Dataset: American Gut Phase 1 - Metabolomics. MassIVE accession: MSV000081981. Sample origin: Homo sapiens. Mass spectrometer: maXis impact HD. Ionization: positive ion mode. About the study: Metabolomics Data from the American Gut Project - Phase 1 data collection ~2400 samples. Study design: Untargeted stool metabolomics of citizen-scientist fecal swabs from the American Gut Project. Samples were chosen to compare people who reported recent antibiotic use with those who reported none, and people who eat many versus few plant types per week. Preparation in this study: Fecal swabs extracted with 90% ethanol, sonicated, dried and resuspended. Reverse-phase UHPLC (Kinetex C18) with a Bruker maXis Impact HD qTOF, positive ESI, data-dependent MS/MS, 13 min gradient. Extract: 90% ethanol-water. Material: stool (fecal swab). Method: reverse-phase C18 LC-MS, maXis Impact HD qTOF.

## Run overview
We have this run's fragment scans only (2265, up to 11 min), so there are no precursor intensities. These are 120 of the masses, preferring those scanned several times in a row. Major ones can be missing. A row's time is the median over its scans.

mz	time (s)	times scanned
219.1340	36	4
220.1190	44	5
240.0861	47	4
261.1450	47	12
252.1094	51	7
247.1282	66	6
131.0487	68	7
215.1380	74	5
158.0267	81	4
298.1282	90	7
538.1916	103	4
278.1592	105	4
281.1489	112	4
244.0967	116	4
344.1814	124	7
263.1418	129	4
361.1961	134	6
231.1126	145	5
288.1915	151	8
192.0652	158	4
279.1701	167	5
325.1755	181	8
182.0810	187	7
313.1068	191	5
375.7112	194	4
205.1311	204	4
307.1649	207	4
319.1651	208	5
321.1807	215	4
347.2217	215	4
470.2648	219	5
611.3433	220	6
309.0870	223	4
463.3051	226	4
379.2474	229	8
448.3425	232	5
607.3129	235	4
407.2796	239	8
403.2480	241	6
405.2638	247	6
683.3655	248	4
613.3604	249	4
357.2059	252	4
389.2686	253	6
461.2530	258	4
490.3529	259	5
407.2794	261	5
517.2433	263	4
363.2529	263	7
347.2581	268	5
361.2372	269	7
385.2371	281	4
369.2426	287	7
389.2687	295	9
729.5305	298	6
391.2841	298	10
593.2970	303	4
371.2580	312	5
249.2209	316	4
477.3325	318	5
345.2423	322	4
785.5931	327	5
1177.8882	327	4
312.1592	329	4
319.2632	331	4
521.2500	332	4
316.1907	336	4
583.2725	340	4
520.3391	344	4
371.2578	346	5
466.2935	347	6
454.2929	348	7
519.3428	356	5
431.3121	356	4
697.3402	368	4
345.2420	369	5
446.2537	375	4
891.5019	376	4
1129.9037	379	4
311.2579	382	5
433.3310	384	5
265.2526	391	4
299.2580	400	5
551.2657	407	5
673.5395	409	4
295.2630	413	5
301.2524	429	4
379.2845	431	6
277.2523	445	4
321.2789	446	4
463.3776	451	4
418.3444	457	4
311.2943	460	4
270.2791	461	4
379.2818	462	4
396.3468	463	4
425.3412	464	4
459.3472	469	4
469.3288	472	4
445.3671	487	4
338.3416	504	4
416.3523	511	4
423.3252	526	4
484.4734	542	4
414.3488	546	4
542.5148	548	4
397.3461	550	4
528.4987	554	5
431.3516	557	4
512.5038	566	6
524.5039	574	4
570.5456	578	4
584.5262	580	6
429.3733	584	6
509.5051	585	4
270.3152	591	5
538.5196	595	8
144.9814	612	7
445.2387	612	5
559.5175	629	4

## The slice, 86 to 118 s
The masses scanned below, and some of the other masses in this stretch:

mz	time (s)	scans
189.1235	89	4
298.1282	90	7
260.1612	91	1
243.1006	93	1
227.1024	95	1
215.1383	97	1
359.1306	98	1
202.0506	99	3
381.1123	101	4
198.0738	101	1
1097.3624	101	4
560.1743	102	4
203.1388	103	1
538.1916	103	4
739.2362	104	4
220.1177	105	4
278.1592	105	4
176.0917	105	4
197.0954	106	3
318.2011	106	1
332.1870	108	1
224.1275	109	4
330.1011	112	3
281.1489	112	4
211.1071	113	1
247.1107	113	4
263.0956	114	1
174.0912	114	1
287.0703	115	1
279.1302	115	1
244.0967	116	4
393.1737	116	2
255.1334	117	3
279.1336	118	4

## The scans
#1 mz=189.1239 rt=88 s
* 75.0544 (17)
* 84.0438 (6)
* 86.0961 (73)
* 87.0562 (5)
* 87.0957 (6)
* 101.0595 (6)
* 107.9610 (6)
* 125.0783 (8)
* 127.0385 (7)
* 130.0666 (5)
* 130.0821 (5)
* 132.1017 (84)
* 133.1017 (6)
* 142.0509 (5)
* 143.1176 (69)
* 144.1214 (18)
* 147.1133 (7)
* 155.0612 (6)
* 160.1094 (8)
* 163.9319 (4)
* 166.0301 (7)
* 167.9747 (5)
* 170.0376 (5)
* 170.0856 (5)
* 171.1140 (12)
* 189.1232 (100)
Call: C8H17N2O3+; most likely C8H16N2O3 as [M+H]+. No structure assigned. Class: Carboxylic acids and derivatives.
Peak formulas, by exact mass: 75.0544 = C2H7N2O+ | 84.0438 = C4H6NO+ | 86.0961 = C5H12N+ | 101.0595 = C5H9O2+ (loss of C3H8N2O) | 132.1017 = C6H14NO2+ (loss of C2H3NO) | 143.1176 = C7H15N2O+ (loss of CH2O2) | 147.1133 = C6H15N2O2+ (loss of C2H2O) | 189.1232 = precursor
Chance of each structure for C8H16N2O3 [M+H]+: Gly-Ile, CCC(C)C(NC(=O)CN)C(=O)O 17% | none of these 83%

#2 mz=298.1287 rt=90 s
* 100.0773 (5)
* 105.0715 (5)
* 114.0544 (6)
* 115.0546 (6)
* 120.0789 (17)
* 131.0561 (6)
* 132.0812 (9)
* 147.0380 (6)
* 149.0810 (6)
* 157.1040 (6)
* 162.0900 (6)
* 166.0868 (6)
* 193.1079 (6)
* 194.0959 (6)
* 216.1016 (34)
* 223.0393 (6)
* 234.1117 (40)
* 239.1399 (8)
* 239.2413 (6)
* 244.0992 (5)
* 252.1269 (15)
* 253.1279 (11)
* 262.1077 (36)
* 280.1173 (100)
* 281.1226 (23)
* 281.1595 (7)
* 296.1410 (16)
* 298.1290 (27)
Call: The ion is C14H20NO6+.
Peak formulas, by exact mass: 114.0544 = C5H8NO2+ | 115.0546 = C9H7+ | 132.0812 = C9H10N+ | 149.0810 = C6H13O4+ | 162.0900 = C10H12NO+ | 166.0868 = C9H12NO2+ | 216.1016 = C13H14NO2+ | 234.1117 = C13H16NO3+ (loss of CH2O2 + H2O) | 262.1077 = C14H16NO4+ (loss of 2 H2O) | 280.1173 = C14H18NO5+ (loss of H2O) | 298.1290 = precursor

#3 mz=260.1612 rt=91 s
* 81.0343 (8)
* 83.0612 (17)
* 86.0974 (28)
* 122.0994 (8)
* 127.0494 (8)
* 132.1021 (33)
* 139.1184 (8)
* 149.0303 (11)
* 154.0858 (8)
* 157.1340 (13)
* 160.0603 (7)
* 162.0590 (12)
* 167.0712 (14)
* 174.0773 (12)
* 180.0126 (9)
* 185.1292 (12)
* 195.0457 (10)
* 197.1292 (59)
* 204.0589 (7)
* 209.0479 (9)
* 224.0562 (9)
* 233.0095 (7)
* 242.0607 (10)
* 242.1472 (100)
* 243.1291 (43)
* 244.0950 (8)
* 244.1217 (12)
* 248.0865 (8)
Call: Ion formula probably C11H22N3O4+. A better scan would help confirm this.

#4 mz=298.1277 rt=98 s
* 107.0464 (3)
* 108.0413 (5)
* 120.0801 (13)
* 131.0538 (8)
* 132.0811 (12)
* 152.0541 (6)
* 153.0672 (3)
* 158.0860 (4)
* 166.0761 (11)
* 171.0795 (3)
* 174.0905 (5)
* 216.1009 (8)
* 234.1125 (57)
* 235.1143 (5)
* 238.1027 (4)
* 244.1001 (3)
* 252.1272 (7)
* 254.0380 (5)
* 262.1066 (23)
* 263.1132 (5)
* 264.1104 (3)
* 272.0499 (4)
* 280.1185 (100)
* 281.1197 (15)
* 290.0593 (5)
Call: C14H20NO6+; most likely C14H19NO6 as [M+H]+. No structure assigned. Class: Carboxylic acids and derivatives.
Peak formulas, by exact mass: 120.0801 = C8H10N+ | 132.0811 = C9H10N+ | 152.0541 = C4H10NO5+ | 174.0905 = C11H12NO+ | 216.1009 = C13H14NO2+ | 234.1125 = C13H16NO3+ (loss of CH2O2 + H2O) | 262.1066 = C14H16NO4+ (loss of 2 H2O) | 280.1185 = C14H18NO5+ (loss of H2O)
Chance of each structure for C14H19NO6 [M+H]+: O=C(O)C(Cc1ccccc1)NCC1(O)OCC(O)C1O 24% | O=C(O)C(Cc1ccccc1)NCC(=O)C(O)C(O)CO 19% | none of these 57%

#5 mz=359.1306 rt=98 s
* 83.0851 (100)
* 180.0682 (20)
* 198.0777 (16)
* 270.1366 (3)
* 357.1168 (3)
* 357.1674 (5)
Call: Tentatively Cyclamate, O=S(=O)(O)NC1CCCCC1 or a related isomer (C6H13NO3S, [2M+H]+). Another ion of the same compound would help confirm this.
Peak formulas, by exact mass: 83.0851 = C6H11+ | 180.0682 = C6H14NO3S+

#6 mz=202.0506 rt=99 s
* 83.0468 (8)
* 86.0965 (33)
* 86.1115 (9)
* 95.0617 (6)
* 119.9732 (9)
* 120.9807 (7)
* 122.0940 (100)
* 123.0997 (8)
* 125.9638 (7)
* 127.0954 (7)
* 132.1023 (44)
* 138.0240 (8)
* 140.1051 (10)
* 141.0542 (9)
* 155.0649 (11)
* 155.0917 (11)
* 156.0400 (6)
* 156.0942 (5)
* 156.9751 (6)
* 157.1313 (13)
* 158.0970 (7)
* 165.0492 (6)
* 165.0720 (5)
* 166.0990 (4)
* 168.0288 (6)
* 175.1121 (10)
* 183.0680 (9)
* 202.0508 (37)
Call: [M+Na]+ of C6H13NO3S; best candidate, uncertain: Cyclamate, O=S(=O)(O)NC1CCCCC1. Class: Organic sulfuric acids and derivatives.
Peak formulas, by exact mass: 83.0468 = C3H8NaO+ | 86.0965 = C5H12N+ | 122.0940 = C6H13NNa+ (loss of SO3) | 202.0508 = precursor
Chance of each structure for C6H13NO3S [M+Na]+: Cyclamate, O=S(=O)(O)NC1CCCCC1 58% | none of these 42%

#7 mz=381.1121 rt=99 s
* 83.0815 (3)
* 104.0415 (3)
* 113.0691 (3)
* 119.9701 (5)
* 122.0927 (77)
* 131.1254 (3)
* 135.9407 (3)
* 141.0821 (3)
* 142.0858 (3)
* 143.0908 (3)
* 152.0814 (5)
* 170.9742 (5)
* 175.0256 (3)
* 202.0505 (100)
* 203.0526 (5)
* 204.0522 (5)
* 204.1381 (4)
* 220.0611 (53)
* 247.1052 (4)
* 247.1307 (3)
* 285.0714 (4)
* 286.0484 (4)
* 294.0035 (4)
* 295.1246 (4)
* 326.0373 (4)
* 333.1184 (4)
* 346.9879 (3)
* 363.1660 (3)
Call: Appears at about the same time as scan 5, and the two masses fit one molecule, C6H13NO3S, as [2M+H]+ there and [2M+Na]+ here. The ion is then C12H26N2NaO6S2+.
Peak formulas, by exact mass: 202.0505 = C6H13NNaO3S+ | 220.0611 = C6H15NNaO4S+

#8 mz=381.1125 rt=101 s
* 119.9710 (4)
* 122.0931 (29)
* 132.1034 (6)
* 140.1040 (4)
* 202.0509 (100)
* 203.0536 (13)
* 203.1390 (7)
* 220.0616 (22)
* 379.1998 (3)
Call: Elutes with scan 5, and the two masses fit one molecule, C6H13NO3S, as [2M+H]+ there and [2M+Na]+ here. The ion is then C12H26N2NaO6S2+.
Peak formulas, by exact mass: 122.0931 = C6H13NNa+ | 140.1040 = C6H15NNaO+ | 202.0509 = C6H13NNaO3S+ | 203.1390 = C9H19N2O3+ | 220.0616 = C6H15NNaO4S+

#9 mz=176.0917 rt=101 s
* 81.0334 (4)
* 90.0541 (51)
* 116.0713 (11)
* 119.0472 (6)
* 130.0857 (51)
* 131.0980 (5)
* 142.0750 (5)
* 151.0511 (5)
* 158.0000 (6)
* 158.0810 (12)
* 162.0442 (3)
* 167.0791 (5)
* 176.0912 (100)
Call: C7H14NO4+; most likely C7H13NO4 as [M+H]+. No structure assigned. Class: Carboxylic acids and derivatives.
Peak formulas, by exact mass: 81.0334 = C5H5O+ | 90.0541 = C3H8NO2+ (loss of C4H6O2) | 116.0713 = C5H10NO2+ (loss of C2H4O2) | 130.0857 = C6H12NO2+ (loss of CH2O2) | 158.0810 = C7H12NO3+ (loss of H2O) | 176.0912 = precursor

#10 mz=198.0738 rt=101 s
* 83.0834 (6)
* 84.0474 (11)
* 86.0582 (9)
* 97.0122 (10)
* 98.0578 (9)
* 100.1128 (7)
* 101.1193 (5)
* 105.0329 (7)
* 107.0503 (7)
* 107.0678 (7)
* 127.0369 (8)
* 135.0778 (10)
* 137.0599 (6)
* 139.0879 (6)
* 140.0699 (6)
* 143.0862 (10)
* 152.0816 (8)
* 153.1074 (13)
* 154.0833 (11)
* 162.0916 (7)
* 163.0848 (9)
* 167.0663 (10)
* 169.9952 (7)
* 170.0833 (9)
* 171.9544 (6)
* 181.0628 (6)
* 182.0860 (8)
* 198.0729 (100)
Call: Comes out with scan 9, and together they fit one molecule, C7H13NO4, as [M+H]+ there and [M+Na]+ here. That would make the ion C7H13NNaO4+.

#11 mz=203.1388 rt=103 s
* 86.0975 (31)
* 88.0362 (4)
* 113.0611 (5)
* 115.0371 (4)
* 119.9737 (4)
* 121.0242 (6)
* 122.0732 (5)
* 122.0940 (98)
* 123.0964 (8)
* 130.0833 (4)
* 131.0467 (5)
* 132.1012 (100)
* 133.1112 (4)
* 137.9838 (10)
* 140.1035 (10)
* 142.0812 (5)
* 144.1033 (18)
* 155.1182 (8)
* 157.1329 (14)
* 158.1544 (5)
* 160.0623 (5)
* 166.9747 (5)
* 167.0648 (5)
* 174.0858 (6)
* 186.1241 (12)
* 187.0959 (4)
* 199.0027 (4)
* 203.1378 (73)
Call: C9H19N2O3+; most likely C9H18N2O3 as [M+H]+. No structure assigned.

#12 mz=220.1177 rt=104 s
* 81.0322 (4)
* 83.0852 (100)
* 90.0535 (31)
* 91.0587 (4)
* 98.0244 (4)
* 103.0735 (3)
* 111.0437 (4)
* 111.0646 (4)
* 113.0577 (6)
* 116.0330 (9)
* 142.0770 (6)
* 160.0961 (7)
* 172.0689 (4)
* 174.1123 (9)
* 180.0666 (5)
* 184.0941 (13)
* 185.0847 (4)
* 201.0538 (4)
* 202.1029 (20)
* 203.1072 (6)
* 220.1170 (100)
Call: The ion is C9H18NO5+.
Peak formulas, by exact mass: 83.0852 = C6H11+ | 98.0244 = C4H4NO2+ | 111.0437 = C6H7O2+ | 116.0330 = C4H6NO3+ | 160.0961 = C7H14NO3+ (loss of C2H4O2) | 174.1123 = C8H16NO3+ (loss of CH2O2) | 220.1170 = precursor

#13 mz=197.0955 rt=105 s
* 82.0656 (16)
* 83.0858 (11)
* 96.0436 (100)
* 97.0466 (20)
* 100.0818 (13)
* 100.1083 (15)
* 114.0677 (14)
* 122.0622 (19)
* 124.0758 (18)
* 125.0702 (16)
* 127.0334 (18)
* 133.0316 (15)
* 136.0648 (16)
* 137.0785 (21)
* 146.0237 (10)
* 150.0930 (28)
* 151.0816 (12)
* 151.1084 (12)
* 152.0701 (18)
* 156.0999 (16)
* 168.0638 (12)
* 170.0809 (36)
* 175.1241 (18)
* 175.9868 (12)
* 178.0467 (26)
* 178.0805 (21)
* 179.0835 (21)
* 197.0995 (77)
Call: By mass alone: 83.0858 C6H11+. No confident formula. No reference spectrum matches.

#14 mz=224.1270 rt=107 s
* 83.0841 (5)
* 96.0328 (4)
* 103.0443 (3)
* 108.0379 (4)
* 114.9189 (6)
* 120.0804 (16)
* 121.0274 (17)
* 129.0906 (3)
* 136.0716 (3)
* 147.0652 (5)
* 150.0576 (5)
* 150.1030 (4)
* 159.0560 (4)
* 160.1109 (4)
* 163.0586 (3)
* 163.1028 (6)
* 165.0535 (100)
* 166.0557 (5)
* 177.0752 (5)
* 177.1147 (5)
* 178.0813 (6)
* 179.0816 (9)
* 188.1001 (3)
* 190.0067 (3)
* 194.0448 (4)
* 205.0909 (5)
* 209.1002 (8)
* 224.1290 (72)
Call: Ion formula probably C12H18NO3+. The call may need more than this one scan.
Peak formulas, by exact mass: 120.0804 = C8H10N+ | 121.0274 = C7H5O2+ | 160.1109 = C11H14N+ (loss of CH2O2 + H2O) | 165.0535 = C9H9O3+ (loss of C3H9N) | 224.1290 = precursor
Chance of each structure for C12H18NO3 [M]+: 4-Hydroxybenzoylcholine, C[N+](C)(C)CCOC(=O)c1ccc(O)cc1 14% | none of these 86%

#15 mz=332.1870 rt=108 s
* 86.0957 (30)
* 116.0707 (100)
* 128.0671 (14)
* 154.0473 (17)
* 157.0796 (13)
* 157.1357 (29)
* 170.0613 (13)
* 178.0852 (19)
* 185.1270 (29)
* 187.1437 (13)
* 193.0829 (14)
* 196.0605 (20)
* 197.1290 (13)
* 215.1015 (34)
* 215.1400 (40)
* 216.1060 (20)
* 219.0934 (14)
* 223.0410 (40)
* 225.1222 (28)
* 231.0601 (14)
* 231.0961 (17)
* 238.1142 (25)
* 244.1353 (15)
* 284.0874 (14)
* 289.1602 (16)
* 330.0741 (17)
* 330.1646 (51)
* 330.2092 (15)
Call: By mass alone: 116.0707 C5H10NO2+, 86.0957 C5H12N+. No confident formula. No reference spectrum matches.

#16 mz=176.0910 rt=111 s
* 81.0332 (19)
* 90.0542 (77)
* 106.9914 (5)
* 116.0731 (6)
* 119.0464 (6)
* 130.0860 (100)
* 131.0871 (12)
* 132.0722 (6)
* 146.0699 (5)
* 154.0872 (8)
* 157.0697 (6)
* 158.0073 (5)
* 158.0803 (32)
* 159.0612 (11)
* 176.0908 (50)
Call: C7H14NO4+; most likely C7H13NO4 as [M+H]+. No structure assigned. Class: Carboxylic acids and derivatives.
Peak formulas, by exact mass: 81.0332 = C5H5O+ | 90.0542 = C3H8NO2+ (loss of C4H6O2) | 130.0860 = C6H12NO2+ (loss of CH2O2) | 158.0803 = C7H12NO3+ (loss of H2O) | 176.0908 = precursor

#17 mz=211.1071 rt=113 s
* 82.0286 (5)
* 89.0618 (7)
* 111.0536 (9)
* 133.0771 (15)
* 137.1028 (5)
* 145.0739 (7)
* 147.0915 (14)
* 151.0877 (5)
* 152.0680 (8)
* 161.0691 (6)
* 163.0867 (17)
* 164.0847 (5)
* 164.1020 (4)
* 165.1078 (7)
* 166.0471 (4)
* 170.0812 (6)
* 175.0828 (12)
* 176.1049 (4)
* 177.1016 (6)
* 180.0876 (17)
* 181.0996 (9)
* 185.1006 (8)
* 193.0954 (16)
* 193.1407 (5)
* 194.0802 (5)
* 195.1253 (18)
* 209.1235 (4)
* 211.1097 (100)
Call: Losses from the precursor: NH3 to 194.0802, H2O to 193.0954, CH2O2 + H2O to 147.0915. By mass alone: 170.0812 C8H12NO3+, 147.0915 C9H11N2+, 82.0286 C4H4NO+. No confident formula. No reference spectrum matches.

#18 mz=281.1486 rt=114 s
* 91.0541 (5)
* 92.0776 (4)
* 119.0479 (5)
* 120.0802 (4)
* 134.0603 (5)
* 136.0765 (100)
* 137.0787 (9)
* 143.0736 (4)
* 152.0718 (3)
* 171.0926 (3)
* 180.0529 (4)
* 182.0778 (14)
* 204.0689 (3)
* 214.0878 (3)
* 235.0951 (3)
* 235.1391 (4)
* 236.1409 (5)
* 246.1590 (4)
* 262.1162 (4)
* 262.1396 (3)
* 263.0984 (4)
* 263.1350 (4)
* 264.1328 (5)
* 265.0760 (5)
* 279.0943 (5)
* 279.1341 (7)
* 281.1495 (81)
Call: C14H21N2O4+; most likely C14H20N2O4 as [M+H]+. No structure assigned.

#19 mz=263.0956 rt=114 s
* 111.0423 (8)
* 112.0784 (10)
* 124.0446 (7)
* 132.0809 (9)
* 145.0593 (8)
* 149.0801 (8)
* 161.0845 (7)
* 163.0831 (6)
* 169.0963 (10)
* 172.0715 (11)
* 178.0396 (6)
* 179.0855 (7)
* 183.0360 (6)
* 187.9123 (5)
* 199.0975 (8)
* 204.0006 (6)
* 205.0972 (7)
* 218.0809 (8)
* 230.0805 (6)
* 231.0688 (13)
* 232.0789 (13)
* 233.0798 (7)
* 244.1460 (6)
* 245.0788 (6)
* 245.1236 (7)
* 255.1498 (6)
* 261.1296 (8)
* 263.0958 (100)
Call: Ion formula probably C12H15N4OS+.

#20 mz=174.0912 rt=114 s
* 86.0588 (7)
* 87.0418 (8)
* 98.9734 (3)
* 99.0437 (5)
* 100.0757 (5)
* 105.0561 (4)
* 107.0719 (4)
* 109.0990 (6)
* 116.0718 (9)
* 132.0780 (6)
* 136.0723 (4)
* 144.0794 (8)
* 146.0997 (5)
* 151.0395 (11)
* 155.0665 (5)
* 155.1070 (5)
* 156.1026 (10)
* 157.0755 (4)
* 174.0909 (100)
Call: C11H12NO+; most likely C11H11NO as [M+H]+. No structure assigned.

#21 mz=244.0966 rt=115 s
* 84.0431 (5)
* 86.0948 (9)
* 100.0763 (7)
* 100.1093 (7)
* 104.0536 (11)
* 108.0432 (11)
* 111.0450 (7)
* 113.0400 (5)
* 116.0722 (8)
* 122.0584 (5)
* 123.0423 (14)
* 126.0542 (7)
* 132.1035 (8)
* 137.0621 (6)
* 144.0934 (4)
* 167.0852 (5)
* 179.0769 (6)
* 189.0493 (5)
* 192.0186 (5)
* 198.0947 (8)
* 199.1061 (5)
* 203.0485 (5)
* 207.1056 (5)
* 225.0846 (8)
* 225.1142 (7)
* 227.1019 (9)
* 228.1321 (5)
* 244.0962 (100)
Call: Ion formula probably C14H14NO3+.

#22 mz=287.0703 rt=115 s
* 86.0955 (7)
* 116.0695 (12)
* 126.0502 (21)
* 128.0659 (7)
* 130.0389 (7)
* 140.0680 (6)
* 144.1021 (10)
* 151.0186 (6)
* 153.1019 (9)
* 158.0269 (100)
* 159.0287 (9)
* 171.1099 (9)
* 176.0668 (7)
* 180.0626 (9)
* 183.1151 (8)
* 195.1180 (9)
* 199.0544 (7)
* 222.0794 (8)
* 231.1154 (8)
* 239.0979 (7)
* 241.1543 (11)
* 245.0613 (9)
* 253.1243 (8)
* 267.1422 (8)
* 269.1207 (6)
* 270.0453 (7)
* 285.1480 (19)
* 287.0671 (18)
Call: Losses from the precursor: C5H7NO3 to 158.0269. By mass alone: 153.1019 C8H13N2O+, 144.1021 C7H14NO2+. No confident formula. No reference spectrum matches.

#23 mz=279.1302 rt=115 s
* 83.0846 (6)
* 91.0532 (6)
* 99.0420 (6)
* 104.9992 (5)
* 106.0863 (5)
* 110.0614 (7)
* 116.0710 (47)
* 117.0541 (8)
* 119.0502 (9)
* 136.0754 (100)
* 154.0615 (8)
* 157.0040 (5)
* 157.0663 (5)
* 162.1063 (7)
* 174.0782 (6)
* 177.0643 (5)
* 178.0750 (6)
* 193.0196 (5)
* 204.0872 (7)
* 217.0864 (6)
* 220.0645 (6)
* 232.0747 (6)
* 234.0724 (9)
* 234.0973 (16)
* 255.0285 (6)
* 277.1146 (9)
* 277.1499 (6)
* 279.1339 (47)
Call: By mass alone: 136.0754 C8H10NO+, 117.0541 C5H9O3+, 116.0710 C5H10NO2+, 83.0846 C6H11+. No confident formula. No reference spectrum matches.

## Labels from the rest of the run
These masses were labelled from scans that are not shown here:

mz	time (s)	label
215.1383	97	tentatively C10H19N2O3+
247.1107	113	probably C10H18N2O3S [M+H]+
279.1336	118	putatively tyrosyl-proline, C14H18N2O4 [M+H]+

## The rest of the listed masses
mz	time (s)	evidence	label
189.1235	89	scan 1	probably C8H16N2O3 [M+H]+
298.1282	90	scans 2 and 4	probably C14H19NO6 [M+H]+
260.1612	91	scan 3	tentatively C11H22N3O4+
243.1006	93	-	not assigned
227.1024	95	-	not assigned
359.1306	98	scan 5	tentatively Cyclamate or an isomer, C6H13NO3S [2M+H]+
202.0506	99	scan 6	tentatively Cyclamate, C6H13NO3S [M+Na]+
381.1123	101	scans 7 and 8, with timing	probably [2M+Na]+ of the molecule that gives 202.0506 (tentatively Cyclamate)
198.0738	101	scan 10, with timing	probably [M+Na]+ of the molecule that gives 176.0917 (C7H13NO4)
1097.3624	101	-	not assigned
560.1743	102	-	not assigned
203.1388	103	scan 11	probably C9H18N2O3 [M+H]+
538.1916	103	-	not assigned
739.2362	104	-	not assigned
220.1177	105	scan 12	C9H18NO5+
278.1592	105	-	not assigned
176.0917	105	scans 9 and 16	probably C7H13NO4 [M+H]+
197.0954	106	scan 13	not assigned
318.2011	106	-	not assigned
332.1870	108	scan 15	not assigned
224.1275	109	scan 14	tentatively C12H18NO3+
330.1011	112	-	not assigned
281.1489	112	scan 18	probably C14H20N2O4 [M+H]+
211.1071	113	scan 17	not assigned
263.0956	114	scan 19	tentatively C12H15N4OS+
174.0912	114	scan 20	probably C11H11NO [M+H]+
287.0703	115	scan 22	not assigned
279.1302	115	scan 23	not assigned
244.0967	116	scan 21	tentatively C14H14NO3+
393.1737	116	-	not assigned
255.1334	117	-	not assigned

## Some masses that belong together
- At 99 s, 2 masses probably come from one molecule, tentatively Cyclamate (C6H13NO3S): 202.0506 [M+Na]+ and 381.1123 [2M+Na]+.
- At 105 s, 2 masses probably come from one molecule, C7H13NO4: 176.0917 [M+H]+ and 198.0738 [M+Na]+.